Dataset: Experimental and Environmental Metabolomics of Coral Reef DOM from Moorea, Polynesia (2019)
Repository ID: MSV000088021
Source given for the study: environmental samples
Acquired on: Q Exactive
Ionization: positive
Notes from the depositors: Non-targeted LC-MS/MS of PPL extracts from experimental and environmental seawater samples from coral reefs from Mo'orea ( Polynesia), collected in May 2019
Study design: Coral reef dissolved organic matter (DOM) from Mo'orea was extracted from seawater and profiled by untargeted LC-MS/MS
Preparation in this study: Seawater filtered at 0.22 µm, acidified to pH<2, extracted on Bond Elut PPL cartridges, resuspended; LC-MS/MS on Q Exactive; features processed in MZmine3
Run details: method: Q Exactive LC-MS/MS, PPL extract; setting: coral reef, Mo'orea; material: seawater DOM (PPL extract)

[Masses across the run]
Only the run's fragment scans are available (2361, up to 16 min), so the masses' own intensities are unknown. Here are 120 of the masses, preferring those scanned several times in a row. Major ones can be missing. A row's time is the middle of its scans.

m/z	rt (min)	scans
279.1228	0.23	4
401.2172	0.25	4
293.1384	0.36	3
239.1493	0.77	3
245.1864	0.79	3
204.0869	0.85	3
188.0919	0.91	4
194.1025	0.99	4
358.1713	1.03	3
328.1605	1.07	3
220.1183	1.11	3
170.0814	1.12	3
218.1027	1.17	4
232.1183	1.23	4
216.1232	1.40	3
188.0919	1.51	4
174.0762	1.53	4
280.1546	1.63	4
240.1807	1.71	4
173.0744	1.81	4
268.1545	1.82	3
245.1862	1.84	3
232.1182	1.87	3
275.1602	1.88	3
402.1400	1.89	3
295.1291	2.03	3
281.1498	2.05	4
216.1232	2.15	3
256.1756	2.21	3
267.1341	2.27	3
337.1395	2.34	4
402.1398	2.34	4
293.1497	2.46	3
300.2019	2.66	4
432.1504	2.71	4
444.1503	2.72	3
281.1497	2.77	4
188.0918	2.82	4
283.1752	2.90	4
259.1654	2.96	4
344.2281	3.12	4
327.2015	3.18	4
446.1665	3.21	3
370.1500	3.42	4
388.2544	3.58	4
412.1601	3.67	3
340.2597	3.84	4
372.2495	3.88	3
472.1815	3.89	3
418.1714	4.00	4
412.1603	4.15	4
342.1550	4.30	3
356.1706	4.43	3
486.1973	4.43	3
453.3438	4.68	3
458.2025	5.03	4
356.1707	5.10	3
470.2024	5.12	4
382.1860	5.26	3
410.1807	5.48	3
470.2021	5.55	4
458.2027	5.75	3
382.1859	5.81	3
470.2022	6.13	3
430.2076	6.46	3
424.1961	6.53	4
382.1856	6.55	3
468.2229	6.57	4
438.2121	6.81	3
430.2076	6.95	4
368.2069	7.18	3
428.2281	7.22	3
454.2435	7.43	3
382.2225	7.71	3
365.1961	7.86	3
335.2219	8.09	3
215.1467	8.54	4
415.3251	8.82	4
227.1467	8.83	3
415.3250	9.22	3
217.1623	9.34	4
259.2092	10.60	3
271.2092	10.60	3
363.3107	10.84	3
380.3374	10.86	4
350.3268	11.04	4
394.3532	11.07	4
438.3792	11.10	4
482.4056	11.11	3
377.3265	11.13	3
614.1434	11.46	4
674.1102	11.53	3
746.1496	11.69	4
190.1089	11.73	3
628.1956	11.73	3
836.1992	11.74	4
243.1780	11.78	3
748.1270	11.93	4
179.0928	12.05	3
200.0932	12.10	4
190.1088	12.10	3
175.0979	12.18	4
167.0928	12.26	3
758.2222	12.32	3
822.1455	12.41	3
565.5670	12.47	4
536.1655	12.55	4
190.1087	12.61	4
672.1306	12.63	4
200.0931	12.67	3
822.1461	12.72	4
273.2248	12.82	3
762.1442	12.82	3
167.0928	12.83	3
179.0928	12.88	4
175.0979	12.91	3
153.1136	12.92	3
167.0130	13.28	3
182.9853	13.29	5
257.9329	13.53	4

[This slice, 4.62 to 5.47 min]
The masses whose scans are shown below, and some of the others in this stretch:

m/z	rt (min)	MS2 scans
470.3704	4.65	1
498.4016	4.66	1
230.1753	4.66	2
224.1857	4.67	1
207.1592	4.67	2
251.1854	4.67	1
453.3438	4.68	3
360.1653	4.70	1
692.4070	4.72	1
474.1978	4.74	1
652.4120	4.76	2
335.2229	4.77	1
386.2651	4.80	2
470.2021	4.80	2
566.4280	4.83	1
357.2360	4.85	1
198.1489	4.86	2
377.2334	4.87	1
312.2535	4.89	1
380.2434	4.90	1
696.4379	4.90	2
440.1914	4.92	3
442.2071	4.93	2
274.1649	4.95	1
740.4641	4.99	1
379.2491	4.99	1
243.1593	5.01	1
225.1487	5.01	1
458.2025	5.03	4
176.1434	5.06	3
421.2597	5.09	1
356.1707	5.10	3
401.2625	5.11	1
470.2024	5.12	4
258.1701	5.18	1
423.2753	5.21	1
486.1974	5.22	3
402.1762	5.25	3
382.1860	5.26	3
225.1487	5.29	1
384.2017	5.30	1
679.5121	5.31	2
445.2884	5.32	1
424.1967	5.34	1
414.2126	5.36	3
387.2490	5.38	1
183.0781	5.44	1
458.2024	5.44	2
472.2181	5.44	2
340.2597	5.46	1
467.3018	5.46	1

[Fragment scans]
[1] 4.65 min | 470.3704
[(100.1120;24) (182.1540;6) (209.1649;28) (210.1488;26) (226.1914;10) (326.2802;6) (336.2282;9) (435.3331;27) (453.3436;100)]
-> [M+NH4]+ of C24H44N4O4; best candidate, uncertain: O=C1CCCCC(=O)NCCCCCCNC(=O)CCCCC(=O)NCCCCCCN1. Class: Lactams.
Assigned peaks:
453.3436 = C24H45N4O4+ (NH3 lost)
435.3331 = C24H43N4O3+ (H2O + NH3 lost)
326.2802 = C18H36N3O2+
226.1914 = C12H24N3O+
210.1488 = C12H20NO2+
209.1649 = C12H21N2O+
182.1540 = C11H20NO+
100.1120 = C6H14N+
Candidates for C24H44N4O4 [M+NH4]+, with the chance of each:
O=C1CCCCC(=O)NCCCCCCNC(=O)CCCCC(=O)NCCCCCCN1: 68%
none of these: 32%

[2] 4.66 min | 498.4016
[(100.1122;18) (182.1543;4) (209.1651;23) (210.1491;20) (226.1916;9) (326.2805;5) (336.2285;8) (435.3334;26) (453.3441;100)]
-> Precursor loses C2H7N to 453.3441. By mass alone: 100.1122 C6H14N+. No confident formula. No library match.

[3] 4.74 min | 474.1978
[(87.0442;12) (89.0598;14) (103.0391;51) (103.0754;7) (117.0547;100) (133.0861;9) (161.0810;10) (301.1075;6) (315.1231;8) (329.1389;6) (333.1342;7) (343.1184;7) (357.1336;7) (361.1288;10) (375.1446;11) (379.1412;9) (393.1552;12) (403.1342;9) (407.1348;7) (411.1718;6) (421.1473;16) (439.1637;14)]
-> Ion C21H32NO11+, likely [M+NH4]+ of C21H28O11; structure open.
Assigned peaks:
407.1348 = C20H23O9+
393.1552 = C20H25O8+
375.1446 = C20H23O7+
361.1288 = C19H21O7+
357.1336 = C20H21O6+
343.1184 = C19H19O6+
333.1342 = C18H21O6+
329.1389 = C19H21O5+
315.1231 = C18H19O5+
161.0810 = C7H13O4+
133.0861 = C6H13O3+
117.0547 = C5H9O3+
103.0754 = C5H11O2+
103.0391 = C4H7O3+
89.0598 = C4H9O2+
87.0442 = C4H7O2+

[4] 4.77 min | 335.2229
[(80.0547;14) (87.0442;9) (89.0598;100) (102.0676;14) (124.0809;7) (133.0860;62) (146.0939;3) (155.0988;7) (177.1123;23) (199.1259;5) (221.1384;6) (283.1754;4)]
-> Ion C20H31O4+, likely [M+H]+ of C20H30O4; structure open.
Assigned peaks:
87.0442 = C4H7O2+
Candidates for C20H30O4 [M+H]+, with the chance of each:
Prostaglandin J2, CCCCCC(O)C=CC1C(=O)C=CC1CC=CCCCC(=O)O: 28%
none of these: 72%

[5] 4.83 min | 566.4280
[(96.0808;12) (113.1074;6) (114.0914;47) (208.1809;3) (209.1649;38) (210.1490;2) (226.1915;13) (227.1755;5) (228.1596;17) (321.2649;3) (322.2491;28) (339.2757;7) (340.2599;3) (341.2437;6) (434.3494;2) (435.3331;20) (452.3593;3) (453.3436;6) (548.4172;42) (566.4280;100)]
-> [M+H]+ of C30H55N5O5; best candidate, uncertain: O=C1CCCCCNC(=O)CCCCCNC(=O)CCCCCNC(=O)CCCCCNC(=O)CCCCCN1.
Assigned peaks:
566.4280 = precursor
548.4172 = C30H54N5O4+ (H2O lost)
453.3436 = C24H45N4O4+
452.3593 = C24H46N5O3+
435.3331 = C24H43N4O3+
434.3494 = C24H44N5O2+
341.2437 = C18H33N2O4+
340.2599 = C18H34N3O3+
339.2757 = C18H35N4O2+
322.2491 = C18H32N3O2+
228.1596 = C12H22NO3+
227.1755 = C12H23N2O2+
226.1915 = C12H24N3O+
210.1490 = C12H20NO2+
209.1649 = C12H21N2O+
208.1809 = C12H22N3+
114.0914 = C6H12NO+
113.1074 = C6H13N2+
96.0808 = C6H10N+
Candidates for C30H55N5O5 [M+H]+, with the chance of each:
O=C1CCCCCNC(=O)CCCCCNC(=O)CCCCCNC(=O)CCCCCNC(=O)CCCCCN1: 58%
none of these: 42%

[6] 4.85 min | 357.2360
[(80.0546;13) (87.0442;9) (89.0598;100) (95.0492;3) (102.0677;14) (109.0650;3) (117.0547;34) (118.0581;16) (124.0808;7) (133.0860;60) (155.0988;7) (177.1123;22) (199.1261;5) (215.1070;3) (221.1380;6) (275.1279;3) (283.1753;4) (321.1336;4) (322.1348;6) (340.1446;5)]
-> By mass alone: 133.0860 C6H13O3+, 117.0547 C5H9O3+, 89.0598 C4H9O2+, 87.0442 C4H7O2+. Often a marker: 133.0860 (polyethylene glycol unit), 89.0598 (polyethylene glycol unit); isomers are possible. No confident formula. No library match.

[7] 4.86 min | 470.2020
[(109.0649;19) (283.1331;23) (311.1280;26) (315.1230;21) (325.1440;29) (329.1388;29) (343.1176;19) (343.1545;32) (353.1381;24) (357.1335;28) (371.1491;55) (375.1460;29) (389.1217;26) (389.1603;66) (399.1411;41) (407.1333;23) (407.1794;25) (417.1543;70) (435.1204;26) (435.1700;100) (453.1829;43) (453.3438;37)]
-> Ion formula C22H32NO10+; adduct and structure open.
Assigned peaks:
417.1543 = C22H25O8+ (2 H2O + NH3 lost)
407.1794 = C17H29NO10+•
407.1333 = C20H23O9+
389.1603 = C21H25O7+
371.1491 = C21H23O6+
357.1335 = C20H21O6+
353.1381 = C21H21O5+
343.1545 = C20H23O5+
343.1176 = C19H19O6+
329.1388 = C19H21O5+
325.1440 = C20H21O4+
311.1280 = C19H19O4+
109.0649 = C7H9O+

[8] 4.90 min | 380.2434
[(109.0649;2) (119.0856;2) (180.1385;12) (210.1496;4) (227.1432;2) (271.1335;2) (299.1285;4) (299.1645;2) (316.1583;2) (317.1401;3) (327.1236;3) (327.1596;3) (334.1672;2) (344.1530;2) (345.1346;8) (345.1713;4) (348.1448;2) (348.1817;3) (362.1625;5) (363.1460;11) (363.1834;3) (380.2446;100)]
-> Likely calcium adduct ion: CaC15H38N3O5+.

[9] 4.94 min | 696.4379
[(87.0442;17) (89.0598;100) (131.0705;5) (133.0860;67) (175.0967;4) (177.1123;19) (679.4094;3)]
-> [M+NH4]+ of C30H62O16, probably HO-PEG15-OH, OCCOCCOCCOCCOCCOCCOCCOCCOCCOCCOCCOCCOCCOCCOCCO.
Assigned peaks:
177.1123 = C8H17O4+ (*CCOCCOCCOCCO)
133.0860 = C6H13O3+ (*CCOCCOCCO)
131.0705 = C6H11O3+
89.0598 = C4H9O2+ (*CCOCCO)
87.0442 = C4H7O2+
Candidates for C30H62O16 [M+NH4]+, with the chance of each:
HO-PEG15-OH, OCCOCCOCCOCCOCCOCCOCCOCCOCCOCCOCCOCCOCCOCCOCCO: 89%
none of these: 11%

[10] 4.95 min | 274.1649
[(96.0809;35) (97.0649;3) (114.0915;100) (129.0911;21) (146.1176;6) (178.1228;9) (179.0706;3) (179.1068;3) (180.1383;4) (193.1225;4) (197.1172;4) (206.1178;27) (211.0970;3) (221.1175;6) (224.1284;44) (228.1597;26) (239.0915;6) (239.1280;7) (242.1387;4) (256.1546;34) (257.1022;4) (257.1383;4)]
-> [M+H]+ of C13H23NO5; best candidate, uncertain: 6-[(6-methoxy-6-oxohexyl)amino]-6-oxohexanoic acid, COC(=O)CCCCCNC(=O)CCCCC(=O)O. Class: Fatty Acyls.
Assigned peaks:
257.1383 = C13H21O5+ (NH3 lost)
256.1546 = C13H22NO4+ (H2O lost)
242.1387 = C12H20NO4+ (CH4O lost)
239.1280 = C13H19O4+ (H2O + NH3 lost)
228.1597 = C12H22NO3+ (CH2O2 lost)
224.1284 = C12H18NO3+
221.1175 = C13H17O3+ (2 H2O + NH3 lost)
206.1178 = C12H16NO2+
193.1225 = C12H17O2+
180.1383 = C11H18NO+ (C2H6O4 lost)
178.1228 = C11H16NO+
146.1176 = C7H16NO2+
129.0911 = C7H13O2+
114.0915 = C6H12NO+
96.0809 = C6H10N+
Candidates for C13H23NO5 [M+H]+, with the chance of each:
6-[(6-methoxy-6-oxohexyl)amino]-6-oxohexanoic acid, COC(=O)CCCCCNC(=O)CCCCC(=O)O: 66%
none of these: 34%

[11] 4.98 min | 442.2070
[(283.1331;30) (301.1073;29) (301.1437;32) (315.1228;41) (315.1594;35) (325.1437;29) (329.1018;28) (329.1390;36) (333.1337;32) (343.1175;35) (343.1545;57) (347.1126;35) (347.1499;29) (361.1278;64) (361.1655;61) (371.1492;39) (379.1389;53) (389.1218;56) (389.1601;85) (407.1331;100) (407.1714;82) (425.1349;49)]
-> Ion C21H32NO9+, likely [M+NH4]+ of C21H28O9; structure open.
Assigned peaks:
407.1714 = C21H27O8+ (H2O + NH3 lost)
389.1601 = C21H25O7+ (2 H2O + NH3 lost)
379.1389 = C19H23O8+
371.1492 = C21H23O6+
361.1655 = C20H25O6+
361.1278 = C19H21O7+
347.1499 = C19H23O6+
347.1126 = C18H19O7+
343.1545 = C20H23O5+
343.1175 = C19H19O6+
333.1337 = C18H21O6+
329.1390 = C19H21O5+
329.1018 = C18H17O6+
325.1437 = C20H21O4+
315.1594 = C19H23O4+
315.1228 = C18H19O5+
301.1437 = C18H21O4+
283.1331 = C18H19O3+

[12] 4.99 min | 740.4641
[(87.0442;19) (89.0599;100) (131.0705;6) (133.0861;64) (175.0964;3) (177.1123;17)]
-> [M+NH4]+ of C32H66O17, probably HO-PEG16-OH, OCCOCCOCCOCCOCCOCCOCCOCCOCCOCCOCCOCCOCCOCCOCCOCCO. Class: Organooxygen compounds.
Assigned peaks:
177.1123 = C8H17O4+ (*CCOCCOCCOCCO)
133.0861 = C6H13O3+ (*CCOCCOCCO)
131.0705 = C6H11O3+
89.0599 = C4H9O2+ (*CCOCCO)
87.0442 = C4H7O2+
Candidates for C32H66O17 [M+NH4]+, with the chance of each:
HO-PEG16-OH, OCCOCCOCCOCCOCCOCCOCCOCCOCCOCCOCCOCCOCCOCCOCCOCCO: 84%
none of these: 16%

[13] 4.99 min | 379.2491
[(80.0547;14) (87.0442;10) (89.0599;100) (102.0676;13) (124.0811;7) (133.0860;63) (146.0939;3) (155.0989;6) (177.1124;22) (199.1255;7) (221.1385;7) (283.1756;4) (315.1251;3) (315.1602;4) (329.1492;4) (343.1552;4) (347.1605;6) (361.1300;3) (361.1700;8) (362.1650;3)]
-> Ion formula probably C22H35O5+.
Assigned peaks:
87.0442 = C4H7O2+

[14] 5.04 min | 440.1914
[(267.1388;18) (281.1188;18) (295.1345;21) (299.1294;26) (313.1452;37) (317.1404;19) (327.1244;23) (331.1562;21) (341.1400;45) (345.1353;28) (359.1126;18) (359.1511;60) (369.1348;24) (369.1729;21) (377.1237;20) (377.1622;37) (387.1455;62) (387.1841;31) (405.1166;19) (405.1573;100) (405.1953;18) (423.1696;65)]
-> Ion C21H30NO9+, likely [M+NH4]+ of C21H26O9; structure open.

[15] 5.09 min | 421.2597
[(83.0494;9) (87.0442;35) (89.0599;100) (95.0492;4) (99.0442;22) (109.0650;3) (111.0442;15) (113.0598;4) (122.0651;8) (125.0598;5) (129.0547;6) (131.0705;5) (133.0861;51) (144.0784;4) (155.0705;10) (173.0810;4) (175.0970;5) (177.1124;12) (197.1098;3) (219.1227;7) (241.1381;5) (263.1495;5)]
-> Ion formula probably C24H37O6+. The call may need more than this one scan.
Assigned peaks:
263.1495 = C12H23O6+
219.1227 = C10H19O5+
175.0970 = C8H15O4+
155.0705 = C8H11O3+
131.0705 = C6H11O3+
129.0547 = C6H9O3+
125.0598 = C7H9O2+
111.0442 = C6H7O2+
99.0442 = C5H7O2+
95.0492 = C6H7O+
87.0442 = C4H7O2+
83.0494 = C5H7O+

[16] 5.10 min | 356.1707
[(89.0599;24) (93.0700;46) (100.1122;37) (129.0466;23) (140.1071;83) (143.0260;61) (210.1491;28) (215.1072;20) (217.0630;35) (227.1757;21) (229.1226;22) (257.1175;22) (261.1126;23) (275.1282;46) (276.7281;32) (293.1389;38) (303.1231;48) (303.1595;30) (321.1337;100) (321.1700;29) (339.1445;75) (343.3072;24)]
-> Precursor loses NH3 to 339.1445, H2O + NH3 to 321.1337. Candidate ion formulas, none certain: C17H26NO7+ 0.89. Under C17H26NO7+: assigned ions: 339.1445 C17H23O7+, 321.1337 C17H21O6+, 303.1231 C17H19O5+, 293.1389 C16H21O5+, 275.1282 C16H19O4+, 261.1126 C15H17O4+, 257.1175 C16H17O3+, 229.1226 C15H17O2+, 215.1072 C14H15O2+, 210.1491 C12H20NO2+, 93.0700 C7H9+, 89.0599 C4H9O2+. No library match.

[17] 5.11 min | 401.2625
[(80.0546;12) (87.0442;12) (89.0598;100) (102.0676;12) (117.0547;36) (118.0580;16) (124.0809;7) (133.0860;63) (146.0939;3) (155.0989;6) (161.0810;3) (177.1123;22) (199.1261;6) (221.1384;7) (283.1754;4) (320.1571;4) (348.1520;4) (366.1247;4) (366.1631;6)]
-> By mass alone: 133.0860 C6H13O3+, 117.0547 C5H9O3+, 89.0598 C4H9O2+, 87.0442 C4H7O2+. Often a marker: 133.0860 (polyethylene glycol unit), 89.0598 (polyethylene glycol unit); isomers are possible. No confident formula. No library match.

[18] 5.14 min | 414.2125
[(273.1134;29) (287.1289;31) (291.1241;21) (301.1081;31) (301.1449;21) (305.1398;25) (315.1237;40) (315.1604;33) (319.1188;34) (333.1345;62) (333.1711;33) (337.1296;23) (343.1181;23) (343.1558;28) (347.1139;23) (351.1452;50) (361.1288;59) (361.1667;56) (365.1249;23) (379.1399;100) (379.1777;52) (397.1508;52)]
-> Ion C20H32NO8+, likely [M+NH4]+ of C20H28O8; structure open.

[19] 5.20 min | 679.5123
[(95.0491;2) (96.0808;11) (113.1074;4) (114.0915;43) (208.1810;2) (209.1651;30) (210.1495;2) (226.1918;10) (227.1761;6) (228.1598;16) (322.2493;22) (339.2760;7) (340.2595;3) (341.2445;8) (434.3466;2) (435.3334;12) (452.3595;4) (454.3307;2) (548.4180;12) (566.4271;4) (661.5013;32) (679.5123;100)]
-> Ion formula probably C36H67N6O6+. This scan alone may not settle the call.
Assigned peaks:
679.5123 = precursor
661.5013 = C36H65N6O5+ (H2O lost)
566.4271 = C30H56N5O5+
548.4180 = C30H54N5O4+
452.3595 = C24H46N5O3+
435.3334 = C24H43N4O3+
340.2595 = C18H34N3O3+
339.2760 = C18H35N4O2+
322.2493 = C18H32N3O2+
228.1598 = C12H22NO3+
227.1761 = C12H23N2O2+
226.1918 = C12H24N3O+
210.1495 = C12H20NO2+
209.1651 = C12H21N2O+
208.1810 = C12H22N3+
114.0915 = C6H12NO+
113.1074 = C6H13N2+
96.0808 = C6H10N+
95.0491 = C6H7O+

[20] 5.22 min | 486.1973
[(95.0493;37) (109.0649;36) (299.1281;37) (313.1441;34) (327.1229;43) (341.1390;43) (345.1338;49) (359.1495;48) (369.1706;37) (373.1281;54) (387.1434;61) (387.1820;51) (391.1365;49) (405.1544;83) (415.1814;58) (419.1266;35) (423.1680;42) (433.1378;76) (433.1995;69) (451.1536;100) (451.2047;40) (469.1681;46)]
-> Ion formula C22H32NO11+; adduct and structure open.
Assigned peaks:
405.1544 = C21H25O8+
387.1434 = C21H23O7+
373.1281 = C20H21O7+
359.1495 = C20H23O6+
345.1338 = C19H21O6+
341.1390 = C20H21O5+
327.1229 = C19H19O5+
313.1441 = C19H21O4+
109.0649 = C7H9O+
95.0493 = C6H7O+

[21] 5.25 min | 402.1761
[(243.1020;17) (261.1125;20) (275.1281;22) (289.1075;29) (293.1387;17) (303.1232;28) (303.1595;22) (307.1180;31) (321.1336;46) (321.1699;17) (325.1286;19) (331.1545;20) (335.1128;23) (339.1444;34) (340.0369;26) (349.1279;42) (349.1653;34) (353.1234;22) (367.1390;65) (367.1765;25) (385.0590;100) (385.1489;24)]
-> Ion C18H28NO9+, likely [M+NH4]+ of C18H24O9; structure open.
Assigned peaks:
385.1489 = C18H25O9+ (NH3 lost)
367.1390 = C18H23O8+ (H2O + NH3 lost)
353.1234 = C17H21O8+
349.1279 = C18H21O7+ (2 H2O + NH3 lost)
339.1444 = C17H23O7+ (CH5NO2 lost)
335.1128 = C17H19O7+
325.1286 = C16H21O7+ (C2H7NO2 lost)
321.1336 = C17H21O6+
307.1180 = C16H19O6+
303.1232 = C17H19O5+
293.1387 = C16H21O5+
289.1075 = C16H17O5+
275.1281 = C16H19O4+
261.1125 = C15H17O4+
243.1020 = C15H15O3+

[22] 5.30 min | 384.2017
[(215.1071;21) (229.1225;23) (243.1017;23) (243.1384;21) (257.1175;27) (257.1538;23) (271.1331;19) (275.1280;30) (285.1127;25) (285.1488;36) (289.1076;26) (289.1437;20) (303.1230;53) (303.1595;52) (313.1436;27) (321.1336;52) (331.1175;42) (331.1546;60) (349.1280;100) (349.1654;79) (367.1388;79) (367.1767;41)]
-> Ion C19H30NO7+, likely [M+NH4]+ of C19H26O7; structure open.
Assigned peaks:
367.1767 = C19H27O7+ (NH3 lost)
349.1654 = C19H25O6+ (H2O + NH3 lost)
331.1546 = C19H23O5+ (2 H2O + NH3 lost)
321.1336 = C17H21O6+
313.1436 = C19H21O4+
303.1595 = C18H23O4+
303.1230 = C17H19O5+
289.1437 = C17H21O4+
289.1076 = C16H17O5+
285.1488 = C18H21O3+
285.1127 = C17H17O4+
275.1280 = C16H19O4+
271.1331 = C17H19O3+
257.1538 = C17H21O2+
257.1175 = C16H17O3+
243.1384 = C16H19O2+

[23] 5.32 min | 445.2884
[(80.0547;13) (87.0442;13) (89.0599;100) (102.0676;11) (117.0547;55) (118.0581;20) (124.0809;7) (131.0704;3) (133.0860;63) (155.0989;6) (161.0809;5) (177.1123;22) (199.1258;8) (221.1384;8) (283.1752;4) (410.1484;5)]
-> By mass alone: 133.0860 C6H13O3+, 117.0547 C5H9O3+, 89.0599 C4H9O2+, 87.0442 C4H7O2+. Often a marker: 133.0860 (polyethylene glycol unit), 89.0599 (polyethylene glycol unit); isomers are possible. No confident formula. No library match.

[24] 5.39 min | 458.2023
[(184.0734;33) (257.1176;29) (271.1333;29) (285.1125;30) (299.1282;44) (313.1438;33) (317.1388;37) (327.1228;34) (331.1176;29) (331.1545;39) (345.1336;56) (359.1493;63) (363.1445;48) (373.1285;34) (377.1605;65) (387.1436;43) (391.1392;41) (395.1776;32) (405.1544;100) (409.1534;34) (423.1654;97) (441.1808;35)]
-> Precursor loses H2O + NH3 to 423.1654. Candidate ion formulas, none certain: C21H32NO10+ 0.63. Under C21H32NO10+: fragment formulas: 423.1654 C21H27O9+, 405.1544 C21H25O8+, 391.1392 C20H23O8+, 387.1436 C21H23O7+, 377.1605 C20H25O7+, 373.1285 C20H21O7+, 363.1445 C19H23O7+, 359.1493 C20H23O6+, 345.1336 C19H21O6+, 331.1545 C19H23O5+, 331.1176 C18H19O6+, 327.1228 C19H19O5+, 317.1388 C18H21O5+, 313.1438 C19H21O4+, 299.1282 C18H19O4+. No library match.

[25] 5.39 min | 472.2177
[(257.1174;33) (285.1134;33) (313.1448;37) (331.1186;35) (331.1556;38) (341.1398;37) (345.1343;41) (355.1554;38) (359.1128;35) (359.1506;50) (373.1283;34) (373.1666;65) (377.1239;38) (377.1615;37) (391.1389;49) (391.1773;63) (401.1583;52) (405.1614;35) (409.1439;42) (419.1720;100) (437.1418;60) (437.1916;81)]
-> Ion C22H34NO10+, likely [M+NH4]+ of C22H30O10; structure open.

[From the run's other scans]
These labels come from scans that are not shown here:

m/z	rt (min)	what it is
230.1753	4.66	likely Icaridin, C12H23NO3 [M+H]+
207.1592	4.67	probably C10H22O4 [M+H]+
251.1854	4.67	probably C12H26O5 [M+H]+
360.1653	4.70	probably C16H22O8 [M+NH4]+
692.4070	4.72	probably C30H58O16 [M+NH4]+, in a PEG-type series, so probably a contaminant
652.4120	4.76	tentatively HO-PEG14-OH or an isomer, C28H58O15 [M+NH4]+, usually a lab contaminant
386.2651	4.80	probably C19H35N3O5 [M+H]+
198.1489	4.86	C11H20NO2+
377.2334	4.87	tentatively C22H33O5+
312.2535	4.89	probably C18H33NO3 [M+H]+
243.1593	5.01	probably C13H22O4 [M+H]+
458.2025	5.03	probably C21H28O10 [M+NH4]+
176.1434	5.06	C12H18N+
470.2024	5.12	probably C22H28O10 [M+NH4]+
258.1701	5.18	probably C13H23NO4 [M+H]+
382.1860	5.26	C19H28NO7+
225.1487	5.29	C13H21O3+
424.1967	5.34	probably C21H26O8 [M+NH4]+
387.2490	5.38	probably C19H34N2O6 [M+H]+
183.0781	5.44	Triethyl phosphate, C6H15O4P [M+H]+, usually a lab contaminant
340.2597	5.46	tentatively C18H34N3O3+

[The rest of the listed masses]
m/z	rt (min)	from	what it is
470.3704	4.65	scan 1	tentatively O=C1CCCCC(=O)NCCCCCCNC(=O)CCCCC(=O)NCCCCCCN1, C24H44N4O4 [M+NH4]+, usually a lab contaminant
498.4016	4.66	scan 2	unassigned
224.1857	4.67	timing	probably [M+NH4]+ of the molecule that gives 207.1592 (C10H22O4)
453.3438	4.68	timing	probably [M+H]+ of the molecule that gives 470.3704 (tentatively O=C1CCCCC(=O)NCCCCCCNC(=O)CCCCC(=O)NCCCCCCN1), usually a lab contaminant
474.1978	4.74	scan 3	probably C21H28O11 [M+NH4]+
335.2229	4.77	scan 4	probably C20H30O4 [M+H]+, in a PEG-type series, so probably a contaminant
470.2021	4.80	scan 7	C22H32NO10+
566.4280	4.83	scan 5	tentatively O=C1CCCCCNC(=O)CCCCCNC(=O)CCCCCNC(=O)CCCCCNC(=O)CCCCCN1, C30H55N5O5 [M+H]+, usually a lab contaminant
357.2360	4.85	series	probably a PEG-type polymer or detergent, one of a series with steps of C2H4O
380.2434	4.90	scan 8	probably a calcium adduct ion
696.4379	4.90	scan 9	likely HO-PEG15-OH, C30H62O16 [M+NH4]+, usually a lab contaminant
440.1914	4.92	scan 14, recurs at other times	probably C21H26O9 [M+NH4]+ (perhaps background, or a peak's tail)
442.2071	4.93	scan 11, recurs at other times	probably C21H28O9 [M+NH4]+ (perhaps background, or a peak's tail)
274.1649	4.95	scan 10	tentatively 6-[(6-methoxy-6-oxohexyl)amino]-6-oxohexanoic acid, C13H23NO5 [M+H]+, usually a lab contaminant
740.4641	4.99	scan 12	likely HO-PEG16-OH, C32H66O17 [M+NH4]+, usually a lab contaminant
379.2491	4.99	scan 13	tentatively C22H35O5+, in a PEG-type series, so probably a contaminant
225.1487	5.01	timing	probably [M+H-H2O]+ of the molecule that gives 243.1593 (C13H22O4)
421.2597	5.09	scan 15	tentatively C24H37O6+
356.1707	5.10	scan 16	unassigned
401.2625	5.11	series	probably a PEG-type polymer or detergent, one of a series with steps of C2H4O
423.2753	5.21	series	probably a PEG-type polymer or detergent, one of a series with steps of C2H4O
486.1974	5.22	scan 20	C22H32NO11+
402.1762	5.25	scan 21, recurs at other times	probably C18H24O9 [M+NH4]+ (perhaps background, or a peak's tail)
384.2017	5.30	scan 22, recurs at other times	probably C19H26O7 [M+NH4]+ (perhaps background, or a peak's tail)
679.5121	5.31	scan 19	tentatively C36H67N6O6+
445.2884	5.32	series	probably a PEG-type polymer or detergent, one of a series with steps of C2H4O
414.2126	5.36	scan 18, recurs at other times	probably C20H28O8 [M+NH4]+ (perhaps background, or a peak's tail)
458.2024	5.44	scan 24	unassigned
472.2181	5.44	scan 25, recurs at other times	probably C22H30O10 [M+NH4]+ (perhaps background, or a peak's tail)
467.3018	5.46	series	probably a PEG-type polymer or detergent, one of a series with steps of C2H4O

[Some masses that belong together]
- At 4.65 min, 2 masses probably come from one molecule, tentatively O=C1CCCCC(=O)NCCCCCCNC(=O)CCCCC(=O)NCCCCCCN1 (C24H44N4O4), usually a lab contaminant: 470.3704 [M+NH4]+ and 453.3438 [M+H]+.
- At 4.67 min, 2 masses probably come from one molecule, C10H22O4: 207.1592 [M+H]+ and 224.1857 [M+NH4]+.
- At 5.01 min, 2 masses probably come from one molecule, C13H22O4: 243.1593 [M+H]+ and 225.1487 [M+H-H2O]+.